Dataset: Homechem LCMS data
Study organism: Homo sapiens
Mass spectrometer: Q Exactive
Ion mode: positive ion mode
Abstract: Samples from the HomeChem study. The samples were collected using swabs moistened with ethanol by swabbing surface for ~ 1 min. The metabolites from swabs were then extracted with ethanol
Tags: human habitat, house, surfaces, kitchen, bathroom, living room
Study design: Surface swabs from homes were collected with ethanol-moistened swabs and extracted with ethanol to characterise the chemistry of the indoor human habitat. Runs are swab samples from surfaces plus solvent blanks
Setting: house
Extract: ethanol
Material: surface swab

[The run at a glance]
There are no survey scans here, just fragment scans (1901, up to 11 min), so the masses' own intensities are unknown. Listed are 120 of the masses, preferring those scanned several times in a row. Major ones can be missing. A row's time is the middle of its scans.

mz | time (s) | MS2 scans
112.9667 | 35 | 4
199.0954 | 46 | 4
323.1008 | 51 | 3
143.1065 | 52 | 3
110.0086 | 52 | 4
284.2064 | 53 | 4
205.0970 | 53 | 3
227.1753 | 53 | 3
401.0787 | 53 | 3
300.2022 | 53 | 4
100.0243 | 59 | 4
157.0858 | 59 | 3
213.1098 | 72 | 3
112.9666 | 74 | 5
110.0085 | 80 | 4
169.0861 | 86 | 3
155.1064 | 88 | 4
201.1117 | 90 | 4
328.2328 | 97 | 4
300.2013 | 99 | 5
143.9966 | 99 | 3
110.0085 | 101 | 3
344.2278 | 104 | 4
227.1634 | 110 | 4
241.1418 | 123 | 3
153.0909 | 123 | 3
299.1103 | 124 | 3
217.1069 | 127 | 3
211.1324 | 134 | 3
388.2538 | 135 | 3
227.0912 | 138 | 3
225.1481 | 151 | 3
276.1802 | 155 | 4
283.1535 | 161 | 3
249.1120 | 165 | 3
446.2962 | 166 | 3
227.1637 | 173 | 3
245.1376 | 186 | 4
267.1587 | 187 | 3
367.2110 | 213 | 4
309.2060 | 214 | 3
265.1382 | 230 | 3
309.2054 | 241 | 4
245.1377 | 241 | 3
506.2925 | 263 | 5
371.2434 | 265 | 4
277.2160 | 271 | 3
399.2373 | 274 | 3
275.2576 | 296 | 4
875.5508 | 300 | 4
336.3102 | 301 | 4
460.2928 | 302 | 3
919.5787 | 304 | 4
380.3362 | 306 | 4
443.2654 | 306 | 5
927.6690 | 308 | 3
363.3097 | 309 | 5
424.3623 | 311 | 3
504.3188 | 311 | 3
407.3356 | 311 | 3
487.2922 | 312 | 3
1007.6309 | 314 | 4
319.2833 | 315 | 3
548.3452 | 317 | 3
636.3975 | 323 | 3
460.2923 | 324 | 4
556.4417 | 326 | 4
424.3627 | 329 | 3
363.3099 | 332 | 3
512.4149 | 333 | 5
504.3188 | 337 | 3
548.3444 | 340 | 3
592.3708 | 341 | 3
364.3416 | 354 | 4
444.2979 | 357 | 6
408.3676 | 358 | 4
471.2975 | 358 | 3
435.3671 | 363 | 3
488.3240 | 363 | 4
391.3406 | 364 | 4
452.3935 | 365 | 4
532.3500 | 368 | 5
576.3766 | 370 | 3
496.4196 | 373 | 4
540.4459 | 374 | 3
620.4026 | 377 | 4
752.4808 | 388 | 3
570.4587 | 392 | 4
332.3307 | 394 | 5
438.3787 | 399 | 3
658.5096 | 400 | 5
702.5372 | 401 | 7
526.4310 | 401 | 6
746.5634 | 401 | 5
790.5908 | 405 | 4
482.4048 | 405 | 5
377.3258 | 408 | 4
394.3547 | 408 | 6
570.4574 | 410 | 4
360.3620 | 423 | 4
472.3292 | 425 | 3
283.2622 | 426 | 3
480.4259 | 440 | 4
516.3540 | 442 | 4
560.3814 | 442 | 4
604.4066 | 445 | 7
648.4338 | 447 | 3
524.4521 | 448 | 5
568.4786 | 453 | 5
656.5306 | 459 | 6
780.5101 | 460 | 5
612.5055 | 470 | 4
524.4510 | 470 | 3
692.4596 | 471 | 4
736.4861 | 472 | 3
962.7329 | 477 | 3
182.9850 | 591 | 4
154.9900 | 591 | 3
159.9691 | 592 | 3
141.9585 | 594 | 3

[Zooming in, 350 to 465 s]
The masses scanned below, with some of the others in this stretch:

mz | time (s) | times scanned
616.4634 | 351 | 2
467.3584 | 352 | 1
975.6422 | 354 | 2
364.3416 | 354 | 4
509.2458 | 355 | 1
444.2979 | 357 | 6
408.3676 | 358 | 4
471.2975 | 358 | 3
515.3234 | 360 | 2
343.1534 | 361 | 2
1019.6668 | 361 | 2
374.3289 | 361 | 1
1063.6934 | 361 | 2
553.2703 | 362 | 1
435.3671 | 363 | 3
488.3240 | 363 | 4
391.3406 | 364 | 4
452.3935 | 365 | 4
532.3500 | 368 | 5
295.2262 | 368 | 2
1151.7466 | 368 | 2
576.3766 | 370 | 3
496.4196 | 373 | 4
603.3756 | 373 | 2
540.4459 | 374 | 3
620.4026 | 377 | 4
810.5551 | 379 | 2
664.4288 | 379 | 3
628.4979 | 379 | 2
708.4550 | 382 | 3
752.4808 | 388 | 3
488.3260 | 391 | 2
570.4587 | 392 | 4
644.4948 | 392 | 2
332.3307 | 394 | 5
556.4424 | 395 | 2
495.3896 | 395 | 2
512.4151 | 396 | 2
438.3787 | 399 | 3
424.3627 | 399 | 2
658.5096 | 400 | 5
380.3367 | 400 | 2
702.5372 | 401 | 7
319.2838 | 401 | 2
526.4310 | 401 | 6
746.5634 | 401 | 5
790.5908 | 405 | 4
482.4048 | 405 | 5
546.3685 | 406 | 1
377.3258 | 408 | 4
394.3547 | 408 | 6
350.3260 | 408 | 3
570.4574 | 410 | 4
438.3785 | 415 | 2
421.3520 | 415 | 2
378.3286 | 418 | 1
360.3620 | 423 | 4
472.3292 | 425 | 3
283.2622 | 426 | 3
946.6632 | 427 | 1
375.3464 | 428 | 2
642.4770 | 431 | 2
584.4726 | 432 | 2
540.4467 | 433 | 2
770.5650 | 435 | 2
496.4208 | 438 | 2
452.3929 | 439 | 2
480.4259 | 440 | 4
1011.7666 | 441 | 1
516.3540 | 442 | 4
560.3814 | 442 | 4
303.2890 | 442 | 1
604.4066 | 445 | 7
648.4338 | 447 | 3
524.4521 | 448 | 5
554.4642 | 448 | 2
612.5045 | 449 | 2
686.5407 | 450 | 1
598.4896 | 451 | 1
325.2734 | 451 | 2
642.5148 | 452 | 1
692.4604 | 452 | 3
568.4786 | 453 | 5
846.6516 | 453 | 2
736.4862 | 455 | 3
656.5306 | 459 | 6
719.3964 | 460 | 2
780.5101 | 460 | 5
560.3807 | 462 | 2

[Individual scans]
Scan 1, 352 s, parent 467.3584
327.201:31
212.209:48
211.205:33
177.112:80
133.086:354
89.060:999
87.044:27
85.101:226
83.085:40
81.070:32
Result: C24H51O8+; most likely C24H50O8 as [M+H]+. No structure assigned. Estimated probability 0.98. Likely class: Organooxygen compounds.
Candidates for C24H50O8 [M+H]+, with the chance of each:
CCCCCCCCCCOCCOCCOCCOCCOCCOCCOCCO 0.47
other 0.53
Fragment ions:
85.101 C6H13+
89.060 C4H9O2+
133.086 C6H13O3+
177.112 C8H17O4+

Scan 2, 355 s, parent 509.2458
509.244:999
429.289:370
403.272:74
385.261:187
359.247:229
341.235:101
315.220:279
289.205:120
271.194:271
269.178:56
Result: Neutral losses: SO3 to 429.289. Candidate ion formulas, none certain: C21H41N4O6S2+, score 0.09.

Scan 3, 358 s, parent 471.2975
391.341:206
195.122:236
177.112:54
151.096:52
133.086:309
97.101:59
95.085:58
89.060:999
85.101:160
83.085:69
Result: [M+H]+ of C22H46O8S; a weak lead is CCCCCCCCCCCCCCOCCOCCOCCOCCOS(=O)(=O)O or something close to it. Estimated probability 0.52. Likely class: Organic sulfuric acids and derivatives.
Fragment ions:
83.085 C6H11+
85.101 C6H13+
89.060 C4H9O2+
95.085 C7H11+
97.101 C7H13+
133.086 C6H13O3+
151.096 C6H15O4+
177.112 C8H17O4+
195.122 C8H19O5+
391.341 C22H47O5+ (SO3 lost)

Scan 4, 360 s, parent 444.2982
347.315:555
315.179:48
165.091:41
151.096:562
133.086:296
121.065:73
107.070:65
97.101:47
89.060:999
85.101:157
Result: [M+NH4]+ of C20H42O7S; probably 2-[2-(2-tetradecoxyethoxy)ethoxy]ethyl hydrogen sulfate, CCCCCCCCCCCCCCOCCOCCOCCOS(=O)(=O)O or a near isomer. Estimated probability 0.71. Likely class: Organic sulfuric acids and derivatives.
Fragment ions:
85.101 C6H13+
89.060 C4H9O2+
97.101 C7H13+
107.070 C4H11O3+
121.065 C8H9O+
133.086 C6H13O3+
151.096 C6H15O4+
165.091 C10H13O2+
347.315 C20H43O4+ (H3NO3S lost)

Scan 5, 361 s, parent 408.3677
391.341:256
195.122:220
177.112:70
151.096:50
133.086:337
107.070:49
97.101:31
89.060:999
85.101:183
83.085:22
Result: [M+NH4]+ of C22H46O5; a weak lead is 2-[2-[2-(2-tetradecoxyethoxy)ethoxy]ethoxy]ethanol, CCCCCCCCCCCCCCOCCOCCOCCOCCO or something close to it. Estimated probability 0.69. Likely class: Organooxygen compounds.
Fragment ions:
85.101 C6H13+
107.070 C4H11O3+
151.096 C6H15O4+
195.122 C8H19O5+
391.341 C22H47O5+ (NH3 lost)

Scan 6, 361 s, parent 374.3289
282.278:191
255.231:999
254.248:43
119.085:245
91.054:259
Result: Fragments with one fitting formula: 119.085 C9H11+, 91.054 C7H7+. Commonly read as 91.054 (benzyl or tropylium), though other structures fit.

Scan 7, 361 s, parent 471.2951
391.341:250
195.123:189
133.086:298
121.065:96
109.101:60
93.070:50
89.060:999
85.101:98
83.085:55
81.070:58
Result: Best ion formula, uncertain: C25H43O8+. Another ion of the same compound would help confirm this. Estimated probability 0.50.
Fragment ions:
81.070 C6H9+
83.085 C6H11+
85.101 C6H13+
89.060 C4H9O2+
93.070 C7H9+
109.101 C8H13+
121.065 C8H9O+
133.086 C6H13O3+
195.123 C8H19O5+

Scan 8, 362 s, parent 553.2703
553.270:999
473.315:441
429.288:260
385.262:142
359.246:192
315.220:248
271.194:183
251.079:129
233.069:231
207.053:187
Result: Neutral losses: SO3 to 473.315.

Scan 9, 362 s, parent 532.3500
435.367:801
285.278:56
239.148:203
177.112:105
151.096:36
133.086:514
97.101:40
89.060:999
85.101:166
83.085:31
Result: [M+NH4]+ of C24H50O9S; a weak lead is CCCCCCCCCCCCCCOCCOCCOCCOCCOCCOS(=O)(=O)O or something close to it. Estimated probability 0.58. Likely class: Organic sulfuric acids and derivatives.
Fragment ions:
85.101 C6H13+
89.060 C4H9O2+
97.101 C7H13+
133.086 C6H13O3+
177.112 C8H17O4+
239.148 C10H23O6+
285.278 C18H37O2+
435.367 C24H51O6+ (H3NO3S lost)

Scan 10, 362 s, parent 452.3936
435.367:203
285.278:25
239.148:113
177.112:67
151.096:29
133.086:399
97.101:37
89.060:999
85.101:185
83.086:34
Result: [M+NH4]+ of C24H50O6; a weak lead is CCCCCCCCCCCCCCOCCOCCOCCOCCOCCO or something close to it. Estimated probability 0.54. Likely class: Organooxygen compounds.
Fragment ions:
85.101 C6H13+
239.148 C10H23O6+
435.367 C24H51O6+ (NH3 lost)

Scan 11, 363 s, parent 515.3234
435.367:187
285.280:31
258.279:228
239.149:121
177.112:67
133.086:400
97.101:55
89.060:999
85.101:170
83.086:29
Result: [M+H]+ of C24H50O9S; a weak lead is CCCCCCCCCCCCCCOCCOCCOCCOCCOCCOS(=O)(=O)O or something close to it. Estimated probability 0.63. Likely class: Organic sulfuric acids and derivatives.
Fragment ions:
85.101 C6H13+
89.060 C4H9O2+
97.101 C7H13+
133.086 C6H13O3+
177.112 C8H17O4+
239.149 C10H23O6+
435.367 C24H51O6+ (SO3 lost)

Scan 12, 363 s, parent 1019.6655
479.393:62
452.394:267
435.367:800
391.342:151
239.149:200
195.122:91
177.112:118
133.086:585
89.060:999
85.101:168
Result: Fragments with one fitting formula: 133.086 C6H13O3+, 89.060 C4H9O2+, 85.101 C6H13+. Commonly read as 133.086 (polyethylene glycol unit), 89.060 (polyethylene glycol unit), though other structures fit.

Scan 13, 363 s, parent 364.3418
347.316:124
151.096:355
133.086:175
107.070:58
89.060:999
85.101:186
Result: [M+NH4]+ of C20H42O4; a weak lead is 2-[2-(2-tetradecoxyethoxy)ethoxy]ethanol, CCCCCCCCCCCCCCOCCOCCOCCO or something close to it. Estimated probability 0.61. Likely class: Organooxygen compounds.
Fragment ions:
85.101 C6H13+
107.070 C4H11O3+
151.096 C6H15O4+
347.316 C20H43O4+ (NH3 lost)

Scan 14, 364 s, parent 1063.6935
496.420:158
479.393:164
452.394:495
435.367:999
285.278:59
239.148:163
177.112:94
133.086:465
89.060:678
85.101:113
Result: Fragments with one fitting formula: 133.086 C6H13O3+, 89.060 C4H9O2+, 85.101 C6H13+. Commonly read as 133.086 (polyethylene glycol unit), 89.060 (polyethylene glycol unit), though other structures fit.

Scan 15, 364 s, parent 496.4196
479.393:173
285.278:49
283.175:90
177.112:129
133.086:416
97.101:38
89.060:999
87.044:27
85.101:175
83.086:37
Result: [M+NH4]+ of C26H54O7; a weak lead is 3,6,9,12,15,18-Hexaoxadotriacontan-1-ol, CCCCCCCCCCCCCCOCCOCCOCCOCCOCCOCCO or something close to it. Estimated probability 0.59. Likely class: Organooxygen compounds.
Fragment ions:
85.101 C6H13+
283.175 C12H27O7+
479.393 C26H55O7+ (NH3 lost)

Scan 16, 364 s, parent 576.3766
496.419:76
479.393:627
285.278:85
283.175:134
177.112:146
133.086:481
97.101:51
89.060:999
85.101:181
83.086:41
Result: [M+NH4]+ of C26H54O10S; a weak lead is CCCCCCCCCCCCCCOCCOCCOCCOCCOCCOCCOS(=O)(=O)O or something close to it. Estimated probability 0.54. Likely class: Organic sulfuric acids and derivatives.
Fragment ions:
83.086 C6H11+
85.101 C6H13+
89.060 C4H9O2+
97.101 C7H13+
133.086 C6H13O3+
177.112 C8H17O4+
283.175 C12H27O7+
285.278 C18H37O2+
479.393 C26H55O7+ (H3NO3S lost)

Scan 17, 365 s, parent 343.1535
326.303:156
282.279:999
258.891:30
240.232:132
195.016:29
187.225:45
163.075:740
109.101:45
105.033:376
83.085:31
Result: Best ion formula, uncertain: C20H23O5+.

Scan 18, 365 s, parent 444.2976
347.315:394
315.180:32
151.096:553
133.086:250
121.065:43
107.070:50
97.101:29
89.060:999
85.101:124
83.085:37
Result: [M+NH4]+ of C20H42O7S; probably 2-[2-(2-tetradecoxyethoxy)ethoxy]ethyl hydrogen sulfate, CCCCCCCCCCCCCCOCCOCCOCCOS(=O)(=O)O or a near isomer. Estimated probability 0.71. Likely class: Organic sulfuric acids and derivatives.
Fragment ions:
85.101 C6H13+
89.060 C4H9O2+
107.070 C4H11O3+
121.065 C8H9O+
133.086 C6H13O3+
151.096 C6H15O4+
347.315 C20H43O4+ (H3NO3S lost)

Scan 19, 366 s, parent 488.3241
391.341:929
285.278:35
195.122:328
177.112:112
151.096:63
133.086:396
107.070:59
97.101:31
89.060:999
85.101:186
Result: [M+NH4]+ of C22H46O8S; probably CCCCCCCCCCCCCCOCCOCCOCCOCCOS(=O)(=O)O or a near isomer. Estimated probability 0.74.
Fragment ions:
85.101 C6H13+
89.060 C4H9O2+
107.070 C4H11O3+
133.086 C6H13O3+
151.096 C6H15O4+
177.112 C8H17O4+
195.122 C8H19O5+
391.341 C22H47O5+ (H3NO3S lost)

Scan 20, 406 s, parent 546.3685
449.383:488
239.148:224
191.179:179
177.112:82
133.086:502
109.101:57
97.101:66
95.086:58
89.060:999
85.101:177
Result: C25H56NO9S+; most likely C25H52O9S as [M+NH4]+. No structure assigned. Estimated probability 0.89. Likely class: Organic sulfuric acids and derivatives.
Candidates for C25H52O9S [M+NH4]+, with the chance of each:
CCCCCCCCCCCCCCCOCCOCCOCCOCCOCCOS(=O)(=O)O 0.47
other 0.53
Fragment ions:
85.101 C6H13+
89.060 C4H9O2+
95.086 C7H11+
97.101 C7H13+
109.101 C8H13+
133.086 C6H13O3+
177.112 C8H17O4+
191.179 C14H23+
239.148 C10H23O6+
449.383 C25H53O6+ (H3NO3S lost)

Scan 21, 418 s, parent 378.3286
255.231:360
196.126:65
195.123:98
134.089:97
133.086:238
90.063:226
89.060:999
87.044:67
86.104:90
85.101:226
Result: [M+H]+ of C21H44O5; a weak lead is 2-[2-[2-(2-tridecoxyethoxy)ethoxy]ethoxy]ethanol, CCCCCCCCCCCCCOCCOCCOCCOCCO or something close to it. Estimated probability 0.54. Likely class: Organooxygen compounds. What was isolated is the M+1 isotope of that ion.

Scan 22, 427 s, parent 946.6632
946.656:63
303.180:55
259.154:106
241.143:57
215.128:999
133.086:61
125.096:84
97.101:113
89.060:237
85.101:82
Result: Fragments with one fitting formula: 133.086 C6H13O3+, 125.096 C8H13O+, 97.101 C7H13+, 89.060 C4H9O2+, 85.101 C6H13+. Commonly read as 89.060 (polyethylene glycol unit), though other structures fit.

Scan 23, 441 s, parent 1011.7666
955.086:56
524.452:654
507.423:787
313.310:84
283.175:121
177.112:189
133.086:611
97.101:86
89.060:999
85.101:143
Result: Fragments with one fitting formula: 133.086 C6H13O3+, 97.101 C7H13+, 89.060 C4H9O2+, 85.101 C6H13+. Commonly read as 133.086 (polyethylene glycol unit), 89.060 (polyethylene glycol unit), though other structures fit.

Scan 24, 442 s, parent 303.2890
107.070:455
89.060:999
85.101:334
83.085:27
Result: [M+H]+ of C18H38O3; a weak lead is 2-(2-tetradecoxyethoxy)ethanol, CCCCCCCCCCCCCCOCCOCCO or something close to it. Estimated probability 0.52. Likely class: Organooxygen compounds.
Fragment ions:
85.101 C6H13+
107.070 C4H11O3+ (C14H28 lost)

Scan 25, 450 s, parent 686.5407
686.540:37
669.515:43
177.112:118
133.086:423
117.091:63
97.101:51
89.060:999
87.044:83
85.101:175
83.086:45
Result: [M+NH4]+ of C35H72O11; a weak lead is CCCCCCCCCCCCCCCOCCOCCOCCOCCOCCOCCOCCOCCOCCOCCO or something close to it. Estimated probability 0.63. Likely class: Organooxygen compounds.
Fragment ions:
83.086 C6H11+
85.101 C6H13+
87.044 C4H7O2+
89.060 C4H9O2+
97.101 C7H13+
117.091 C6H13O2+
133.086 C6H13O3+
177.112 C8H17O4+
669.515 C35H73O11+ (NH3 lost)
686.540 precursor

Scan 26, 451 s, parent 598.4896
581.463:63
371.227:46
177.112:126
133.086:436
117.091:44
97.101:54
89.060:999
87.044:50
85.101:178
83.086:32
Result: [M+NH4]+ of C31H64O9; a weak lead is CCCCCCCCCCCCCCCOCCOCCOCCOCCOCCOCCOCCOCCO or something close to it. Estimated probability 0.68. Likely class: Organooxygen compounds.
Fragment ions:
85.101 C6H13+
87.044 C4H7O2+
97.101 C7H13+
117.091 C6H13O2+
371.227 C16H35O9+
581.463 C31H65O9+ (NH3 lost)

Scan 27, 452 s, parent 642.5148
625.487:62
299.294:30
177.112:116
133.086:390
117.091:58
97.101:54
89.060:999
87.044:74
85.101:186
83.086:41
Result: [M+NH4]+ of C33H68O10; a weak lead is CCCCCCCCCCCCCCCOCCOCCOCCOCCOCCOCCOCCOCCOCCO or something close to it. Estimated probability 0.51. Likely class: Organooxygen compounds.
Fragment ions:
83.086 C6H11+
85.101 C6H13+
87.044 C4H7O2+
89.060 C4H9O2+
97.101 C7H13+
117.091 C6H13O2+
133.086 C6H13O3+
177.112 C8H17O4+
625.487 C33H69O10+ (NH3 lost)

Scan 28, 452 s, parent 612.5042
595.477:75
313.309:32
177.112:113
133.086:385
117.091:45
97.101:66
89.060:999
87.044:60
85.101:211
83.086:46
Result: [M+NH4]+ of C32H66O9; a weak lead is CCCCCCCCCCCCCCCCOCCOCCOCCOCCOCCOCCOCCOCCO or something close to it. Estimated probability 0.54. Likely class: Organooxygen compounds.
Fragment ions:
83.086 C6H11+
85.101 C6H13+
87.044 C4H7O2+
97.101 C7H13+
117.091 C6H13O2+
595.477 C32H67O9+ (NH3 lost)

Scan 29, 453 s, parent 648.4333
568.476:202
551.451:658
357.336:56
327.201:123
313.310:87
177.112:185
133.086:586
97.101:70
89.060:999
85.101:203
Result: C30H66NO11S+; most likely C30H62O11S as [M+NH4]+. No structure assigned. Estimated probability 0.78.
Candidates for C30H62O11S [M+NH4]+, with the chance of each:
CCCCCCCCCCCCCCCCOCCOCCOCCOCCOCCOCCOCCOS(=O)(=O)O 0.50
other 0.50
Fragment ions:
85.101 C6H13+
89.060 C4H9O2+
97.101 C7H13+
133.086 C6H13O3+
177.112 C8H17O4+
313.310 C20H41O2+
327.201 C14H31O8+
357.336 C22H45O3+
551.451 C30H63O8+ (H3NO3S lost)

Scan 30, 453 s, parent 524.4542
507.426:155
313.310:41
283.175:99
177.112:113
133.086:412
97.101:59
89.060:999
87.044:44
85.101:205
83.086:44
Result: [M+NH4]+ of C28H58O7; a weak lead is CCCCCCCCCCCCCCCCOCCOCCOCCOCCOCCOCCO or something close to it. Estimated probability 0.57. Likely class: Organooxygen compounds.
Fragment ions:
83.086 C6H11+
85.101 C6H13+
87.044 C4H7O2+
97.101 C7H13+
283.175 C12H27O7+
507.426 C28H59O7+ (NH3 lost)

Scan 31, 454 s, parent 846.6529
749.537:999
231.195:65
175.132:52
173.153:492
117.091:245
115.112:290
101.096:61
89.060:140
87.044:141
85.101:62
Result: C43H92NO14+; most likely C43H88O14 as [M+NH4]+. No structure assigned. Estimated probability 0.82. Likely class: Organooxygen compounds. A better scan would help confirm this.
Fragment ions:
85.101 C6H13+
87.044 C4H7O2+
89.060 C4H9O2+
101.096 C6H13O+
115.112 C7H15O+
117.091 C6H13O2+
173.153 C10H21O2+
175.132 C9H19O3+
231.195 C13H27O3+

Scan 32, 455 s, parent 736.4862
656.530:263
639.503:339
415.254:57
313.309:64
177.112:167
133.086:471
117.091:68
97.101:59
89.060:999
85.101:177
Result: [M+NH4]+ of C34H70O13S; a weak lead is CCCCCCCCCCCCCCCCOCCOCCOCCOCCOCCOCCOCCOCCOCCOS(=O)(=O)O or something close to it. Estimated probability 0.54.
Fragment ions:
85.101 C6H13+
89.060 C4H9O2+
97.101 C7H13+
117.091 C6H13O2+
133.086 C6H13O3+
177.112 C8H17O4+
313.309 C20H41O2+
415.254 C18H39O10+
639.503 C34H71O10+ (H3NO3S lost)

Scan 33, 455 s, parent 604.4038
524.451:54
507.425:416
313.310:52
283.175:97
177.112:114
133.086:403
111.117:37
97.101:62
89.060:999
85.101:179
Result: Best ion formula, uncertain: C31H58NO10+.
Fragment ions:
85.101 C6H13+
89.060 C4H9O2+
97.101 C7H13+
133.086 C6H13O3+
177.112 C8H17O4+
283.175 C12H27O7+
313.310 C20H41O2+

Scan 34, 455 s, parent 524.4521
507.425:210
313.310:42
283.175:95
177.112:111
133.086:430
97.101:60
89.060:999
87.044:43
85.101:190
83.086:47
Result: [M+NH4]+ of C28H58O7; a weak lead is CCCCCCCCCCCCCCCCOCCOCCOCCOCCOCCOCCO or something close to it. Estimated probability 0.57. Likely class: Organooxygen compounds.
Fragment ions:
83.086 C6H11+
85.101 C6H13+
87.044 C4H7O2+
97.101 C7H13+
283.175 C12H27O7+
507.425 C28H59O7+ (NH3 lost)

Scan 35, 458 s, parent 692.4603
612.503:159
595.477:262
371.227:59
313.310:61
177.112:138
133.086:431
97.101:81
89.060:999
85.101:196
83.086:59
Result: Best ion formula, uncertain: C35H66NO12+. This spectrum alone may not be enough to confirm it. Estimated probability 0.50.
Candidates for C35H62O12 [M+NH4]+, with the chance of each:
CCCCCCCCc1ccc(OCCOCCOCCOCCOCCOCCOCCOCCOCCOCCC(=O)O)cc1 0.08
CCCCCCCCc1ccc(OCCOCCOCCOCCOCCOCCOCCOCCOCCOCC(=O)OC)cc1 0.03
other 0.89
Fragment ions:
83.086 C6H11+
85.101 C6H13+
89.060 C4H9O2+
97.101 C7H13+
133.086 C6H13O3+
177.112 C8H17O4+
313.310 C20H41O2+
371.227 C16H35O9+

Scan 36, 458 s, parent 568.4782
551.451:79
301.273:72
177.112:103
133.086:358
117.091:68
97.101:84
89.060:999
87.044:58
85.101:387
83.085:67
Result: [M+NH4]+ of C30H62O8; a weak lead is CCCCCCCCCCCCCCCCOCCOCCOCCOCCOCCOCCOCCO or something close to it. Estimated probability 0.69. Likely class: Organooxygen compounds.
Fragment ions:
83.085 C6H11+
85.101 C6H13+
87.044 C4H7O2+
97.101 C7H13+
117.091 C6H13O2+
301.273 C18H37O3+
551.451 C30H63O8+ (NH3 lost)

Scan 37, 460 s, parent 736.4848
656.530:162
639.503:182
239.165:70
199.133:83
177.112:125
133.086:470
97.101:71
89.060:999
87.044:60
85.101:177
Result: [M+NH4]+ of C34H70O13S; a weak lead is CCCCCCCCCCCCCCCCOCCOCCOCCOCCOCCOCCOCCOCCOCCOS(=O)(=O)O or something close to it. Estimated probability 0.53.
Fragment ions:
85.101 C6H13+
87.044 C4H7O2+
89.060 C4H9O2+
97.101 C7H13+
133.086 C6H13O3+
177.112 C8H17O4+
199.133 C11H19O3+
639.503 C34H71O10+ (H3NO3S lost)

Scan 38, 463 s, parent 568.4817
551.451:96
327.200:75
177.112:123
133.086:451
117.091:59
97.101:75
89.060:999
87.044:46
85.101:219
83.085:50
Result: Fragments with one fitting formula: 133.086 C6H13O3+, 117.091 C6H13O2+, 97.101 C7H13+, 89.060 C4H9O2+, 85.101 C6H13+, 83.085 C6H11+. Commonly read as 133.086 (polyethylene glycol unit), 89.060 (polyethylene glycol unit), though other structures fit.

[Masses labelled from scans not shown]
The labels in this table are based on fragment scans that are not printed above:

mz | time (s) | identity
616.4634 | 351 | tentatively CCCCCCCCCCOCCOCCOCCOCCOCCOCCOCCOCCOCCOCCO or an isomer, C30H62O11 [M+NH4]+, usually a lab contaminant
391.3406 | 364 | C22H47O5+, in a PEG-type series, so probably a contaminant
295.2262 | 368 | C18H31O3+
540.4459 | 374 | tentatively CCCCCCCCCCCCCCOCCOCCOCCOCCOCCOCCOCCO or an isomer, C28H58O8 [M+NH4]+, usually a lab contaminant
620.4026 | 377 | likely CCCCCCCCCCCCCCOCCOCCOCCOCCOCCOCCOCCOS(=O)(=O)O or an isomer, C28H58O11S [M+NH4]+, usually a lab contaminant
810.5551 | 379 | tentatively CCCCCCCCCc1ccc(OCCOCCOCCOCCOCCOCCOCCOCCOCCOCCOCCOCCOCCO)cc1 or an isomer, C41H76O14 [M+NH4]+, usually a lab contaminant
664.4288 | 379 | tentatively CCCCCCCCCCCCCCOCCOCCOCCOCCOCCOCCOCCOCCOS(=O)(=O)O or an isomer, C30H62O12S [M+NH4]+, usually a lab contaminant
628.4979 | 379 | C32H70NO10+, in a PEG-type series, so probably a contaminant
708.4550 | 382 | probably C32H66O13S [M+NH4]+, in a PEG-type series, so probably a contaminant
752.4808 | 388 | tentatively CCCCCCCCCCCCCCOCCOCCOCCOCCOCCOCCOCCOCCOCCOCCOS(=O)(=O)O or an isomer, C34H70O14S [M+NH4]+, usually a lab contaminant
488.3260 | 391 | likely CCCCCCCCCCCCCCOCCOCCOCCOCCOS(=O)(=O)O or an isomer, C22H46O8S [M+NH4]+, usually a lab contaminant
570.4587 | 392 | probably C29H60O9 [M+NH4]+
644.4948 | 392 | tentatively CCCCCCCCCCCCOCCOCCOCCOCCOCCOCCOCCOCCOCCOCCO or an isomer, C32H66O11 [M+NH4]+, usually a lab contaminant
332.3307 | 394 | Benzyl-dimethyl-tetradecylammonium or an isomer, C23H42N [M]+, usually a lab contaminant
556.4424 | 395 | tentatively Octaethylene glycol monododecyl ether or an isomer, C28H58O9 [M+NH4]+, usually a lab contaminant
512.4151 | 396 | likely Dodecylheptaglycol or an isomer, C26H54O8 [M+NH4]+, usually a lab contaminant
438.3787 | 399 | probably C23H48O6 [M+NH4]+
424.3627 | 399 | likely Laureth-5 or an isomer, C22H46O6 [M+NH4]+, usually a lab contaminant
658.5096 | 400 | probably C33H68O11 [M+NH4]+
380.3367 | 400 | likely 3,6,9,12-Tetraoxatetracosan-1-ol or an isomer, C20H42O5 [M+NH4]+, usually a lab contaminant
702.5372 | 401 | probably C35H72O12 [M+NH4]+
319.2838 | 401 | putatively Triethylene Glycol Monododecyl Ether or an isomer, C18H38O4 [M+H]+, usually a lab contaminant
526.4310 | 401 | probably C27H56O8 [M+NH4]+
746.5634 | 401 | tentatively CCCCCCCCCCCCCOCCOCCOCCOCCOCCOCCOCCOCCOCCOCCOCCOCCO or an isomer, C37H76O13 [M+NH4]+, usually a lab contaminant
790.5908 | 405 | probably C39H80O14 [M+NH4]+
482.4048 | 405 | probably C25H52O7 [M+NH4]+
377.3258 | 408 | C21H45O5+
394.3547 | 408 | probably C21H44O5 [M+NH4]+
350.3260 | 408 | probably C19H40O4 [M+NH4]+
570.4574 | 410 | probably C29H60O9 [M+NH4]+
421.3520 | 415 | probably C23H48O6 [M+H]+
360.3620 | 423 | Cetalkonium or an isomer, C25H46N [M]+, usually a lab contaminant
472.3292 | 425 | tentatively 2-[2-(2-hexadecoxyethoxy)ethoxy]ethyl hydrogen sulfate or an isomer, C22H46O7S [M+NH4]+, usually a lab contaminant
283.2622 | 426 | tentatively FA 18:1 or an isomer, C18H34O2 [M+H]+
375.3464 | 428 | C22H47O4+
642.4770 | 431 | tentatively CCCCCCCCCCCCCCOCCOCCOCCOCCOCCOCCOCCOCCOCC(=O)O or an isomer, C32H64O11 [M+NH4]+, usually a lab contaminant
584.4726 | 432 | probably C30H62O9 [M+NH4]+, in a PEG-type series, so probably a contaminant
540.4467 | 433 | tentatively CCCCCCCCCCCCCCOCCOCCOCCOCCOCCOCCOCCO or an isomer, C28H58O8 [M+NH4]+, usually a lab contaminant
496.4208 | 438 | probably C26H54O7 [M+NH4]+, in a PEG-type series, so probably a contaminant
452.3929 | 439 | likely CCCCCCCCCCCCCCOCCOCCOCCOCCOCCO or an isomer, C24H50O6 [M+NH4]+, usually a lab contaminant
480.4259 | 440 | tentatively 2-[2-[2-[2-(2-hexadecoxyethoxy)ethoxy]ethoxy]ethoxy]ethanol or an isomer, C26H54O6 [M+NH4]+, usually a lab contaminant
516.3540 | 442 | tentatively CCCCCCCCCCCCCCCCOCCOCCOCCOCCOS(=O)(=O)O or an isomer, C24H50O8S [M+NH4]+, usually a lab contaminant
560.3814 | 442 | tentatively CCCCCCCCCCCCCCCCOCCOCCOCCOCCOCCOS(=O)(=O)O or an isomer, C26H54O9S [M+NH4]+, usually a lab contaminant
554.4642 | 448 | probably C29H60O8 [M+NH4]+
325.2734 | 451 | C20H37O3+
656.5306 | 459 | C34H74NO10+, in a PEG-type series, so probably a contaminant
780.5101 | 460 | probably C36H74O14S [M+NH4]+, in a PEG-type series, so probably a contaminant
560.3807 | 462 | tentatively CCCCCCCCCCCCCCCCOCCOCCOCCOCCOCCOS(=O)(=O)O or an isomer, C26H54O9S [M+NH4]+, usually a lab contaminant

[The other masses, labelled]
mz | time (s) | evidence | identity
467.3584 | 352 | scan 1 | probably C24H50O8 [M+H]+
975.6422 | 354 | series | probably a PEG-type polymer or detergent, one of a series 44.026 Da apart in neutral mass
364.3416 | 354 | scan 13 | tentatively 2-[2-(2-tetradecoxyethoxy)ethoxy]ethanol or an isomer, C20H42O4 [M+NH4]+, usually a lab contaminant
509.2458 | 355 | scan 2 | no label
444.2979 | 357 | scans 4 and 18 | likely 2-[2-(2-tetradecoxyethoxy)ethoxy]ethyl hydrogen sulfate or an isomer, C20H42O7S [M+NH4]+, usually a lab contaminant
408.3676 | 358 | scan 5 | tentatively 2-[2-[2-(2-tetradecoxyethoxy)ethoxy]ethoxy]ethanol or an isomer, C22H46O5 [M+NH4]+, usually a lab contaminant
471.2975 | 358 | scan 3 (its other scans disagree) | tentatively CCCCCCCCCCCCCCOCCOCCOCCOCCOS(=O)(=O)O or an isomer, C22H46O8S [M+H]+, usually a lab contaminant
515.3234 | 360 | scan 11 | tentatively CCCCCCCCCCCCCCOCCOCCOCCOCCOCCOS(=O)(=O)O or an isomer, C24H50O9S [M+H]+, usually a lab contaminant
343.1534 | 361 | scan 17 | tentatively C20H23O5+
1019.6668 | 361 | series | probably a PEG-type polymer or detergent, one of a series 44.026 Da apart in neutral mass
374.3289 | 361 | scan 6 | no label
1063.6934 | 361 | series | probably a PEG-type polymer or detergent, one of a series 44.026 Da apart in neutral mass
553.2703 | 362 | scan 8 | no label
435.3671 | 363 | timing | probably [M+H]+ of the molecule that gives 452.3935 (tentatively CCCCCCCCCCCCCCOCCOCCOCCOCCOCCO or an isomer), usually a lab contaminant
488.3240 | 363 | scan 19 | likely CCCCCCCCCCCCCCOCCOCCOCCOCCOS(=O)(=O)O or an isomer, C22H46O8S [M+NH4]+, usually a lab contaminant
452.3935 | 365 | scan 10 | tentatively CCCCCCCCCCCCCCOCCOCCOCCOCCOCCO or an isomer, C24H50O6 [M+NH4]+, usually a lab contaminant
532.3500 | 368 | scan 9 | tentatively CCCCCCCCCCCCCCOCCOCCOCCOCCOCCOS(=O)(=O)O or an isomer, C24H50O9S [M+NH4]+, usually a lab contaminant
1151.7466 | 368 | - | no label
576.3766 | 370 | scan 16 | tentatively CCCCCCCCCCCCCCOCCOCCOCCOCCOCCOCCOS(=O)(=O)O or an isomer, C26H54O10S [M+NH4]+, usually a lab contaminant
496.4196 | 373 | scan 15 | tentatively 3,6,9,12,15,18-Hexaoxadotriacontan-1-ol or an isomer, C26H54O7 [M+NH4]+, usually a lab contaminant
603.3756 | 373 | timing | probably [M+H]+ of the molecule that gives 620.4026 (C28H58O11S), usually a lab contaminant
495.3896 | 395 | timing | probably [M+H]+ of the molecule that gives 512.4151 (likely Dodecylheptaglycol or an isomer), usually a lab contaminant
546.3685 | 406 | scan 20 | probably C25H52O9S [M+NH4]+
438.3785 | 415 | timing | probably [M+NH4]+ of the molecule that gives 421.3520 (C23H48O6)
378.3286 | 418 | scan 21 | perhaps an isotope peak of C21H45O5+
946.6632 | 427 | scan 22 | no label
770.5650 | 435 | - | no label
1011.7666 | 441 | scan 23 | no label
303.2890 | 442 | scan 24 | tentatively 2-(2-tetradecoxyethoxy)ethanol or an isomer, C18H38O3 [M+H]+, usually a lab contaminant
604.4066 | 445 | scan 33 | tentatively C31H58NO10+, in a PEG-type series, so probably a contaminant
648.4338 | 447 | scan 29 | probably C30H62O11S [M+NH4]+, in a PEG-type series, so probably a contaminant
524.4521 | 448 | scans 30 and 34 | tentatively CCCCCCCCCCCCCCCCOCCOCCOCCOCCOCCOCCO or an isomer, C28H58O7 [M+NH4]+, usually a lab contaminant
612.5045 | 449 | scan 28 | tentatively CCCCCCCCCCCCCCCCOCCOCCOCCOCCOCCOCCOCCOCCO or an isomer, C32H66O9 [M+NH4]+, usually a lab contaminant
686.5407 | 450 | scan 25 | tentatively CCCCCCCCCCCCCCCOCCOCCOCCOCCOCCOCCOCCOCCOCCOCCO or an isomer, C35H72O11 [M+NH4]+, usually a lab contaminant
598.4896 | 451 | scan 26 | tentatively CCCCCCCCCCCCCCCOCCOCCOCCOCCOCCOCCOCCOCCO or an isomer, C31H64O9 [M+NH4]+, usually a lab contaminant
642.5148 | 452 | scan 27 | tentatively CCCCCCCCCCCCCCCOCCOCCOCCOCCOCCOCCOCCOCCOCCO or an isomer, C33H68O10 [M+NH4]+, usually a lab contaminant
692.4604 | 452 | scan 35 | tentatively C35H66NO12+, in a PEG-type series, so probably a contaminant
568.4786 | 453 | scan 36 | tentatively CCCCCCCCCCCCCCCCOCCOCCOCCOCCOCCOCCOCCO or an isomer, C30H62O8 [M+NH4]+, usually a lab contaminant
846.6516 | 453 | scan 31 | probably C43H88O14 [M+NH4]+
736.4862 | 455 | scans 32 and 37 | tentatively CCCCCCCCCCCCCCCCOCCOCCOCCOCCOCCOCCOCCOCCOCCOS(=O)(=O)O or an isomer, C34H70O13S [M+NH4]+, usually a lab contaminant
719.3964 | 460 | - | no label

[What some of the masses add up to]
- At 365 s, 2 masses probably come from one molecule, tentatively CCCCCCCCCCCCCCOCCOCCOCCOCCOCCO or an isomer (C24H50O6), usually a lab contaminant: 452.3935 [M+NH4]+ and 435.3671 [M+H]+.
- At 377 s, 2 masses probably come from one molecule, likely CCCCCCCCCCCCCCOCCOCCOCCOCCOCCOCCOCCOS(=O)(=O)O or an isomer (C28H58O11S), usually a lab contaminant: 620.4026 [M+NH4]+ and 603.3756 [M+H]+.
- At 396 s, 2 masses probably come from one molecule, likely Dodecylheptaglycol or an isomer (C26H54O8), usually a lab contaminant: 512.4151 [M+NH4]+ and 495.3896 [M+H]+.
- At 415 s, 2 masses probably come from one molecule, C23H48O6: 421.3520 [M+H]+ and 438.3785 [M+NH4]+.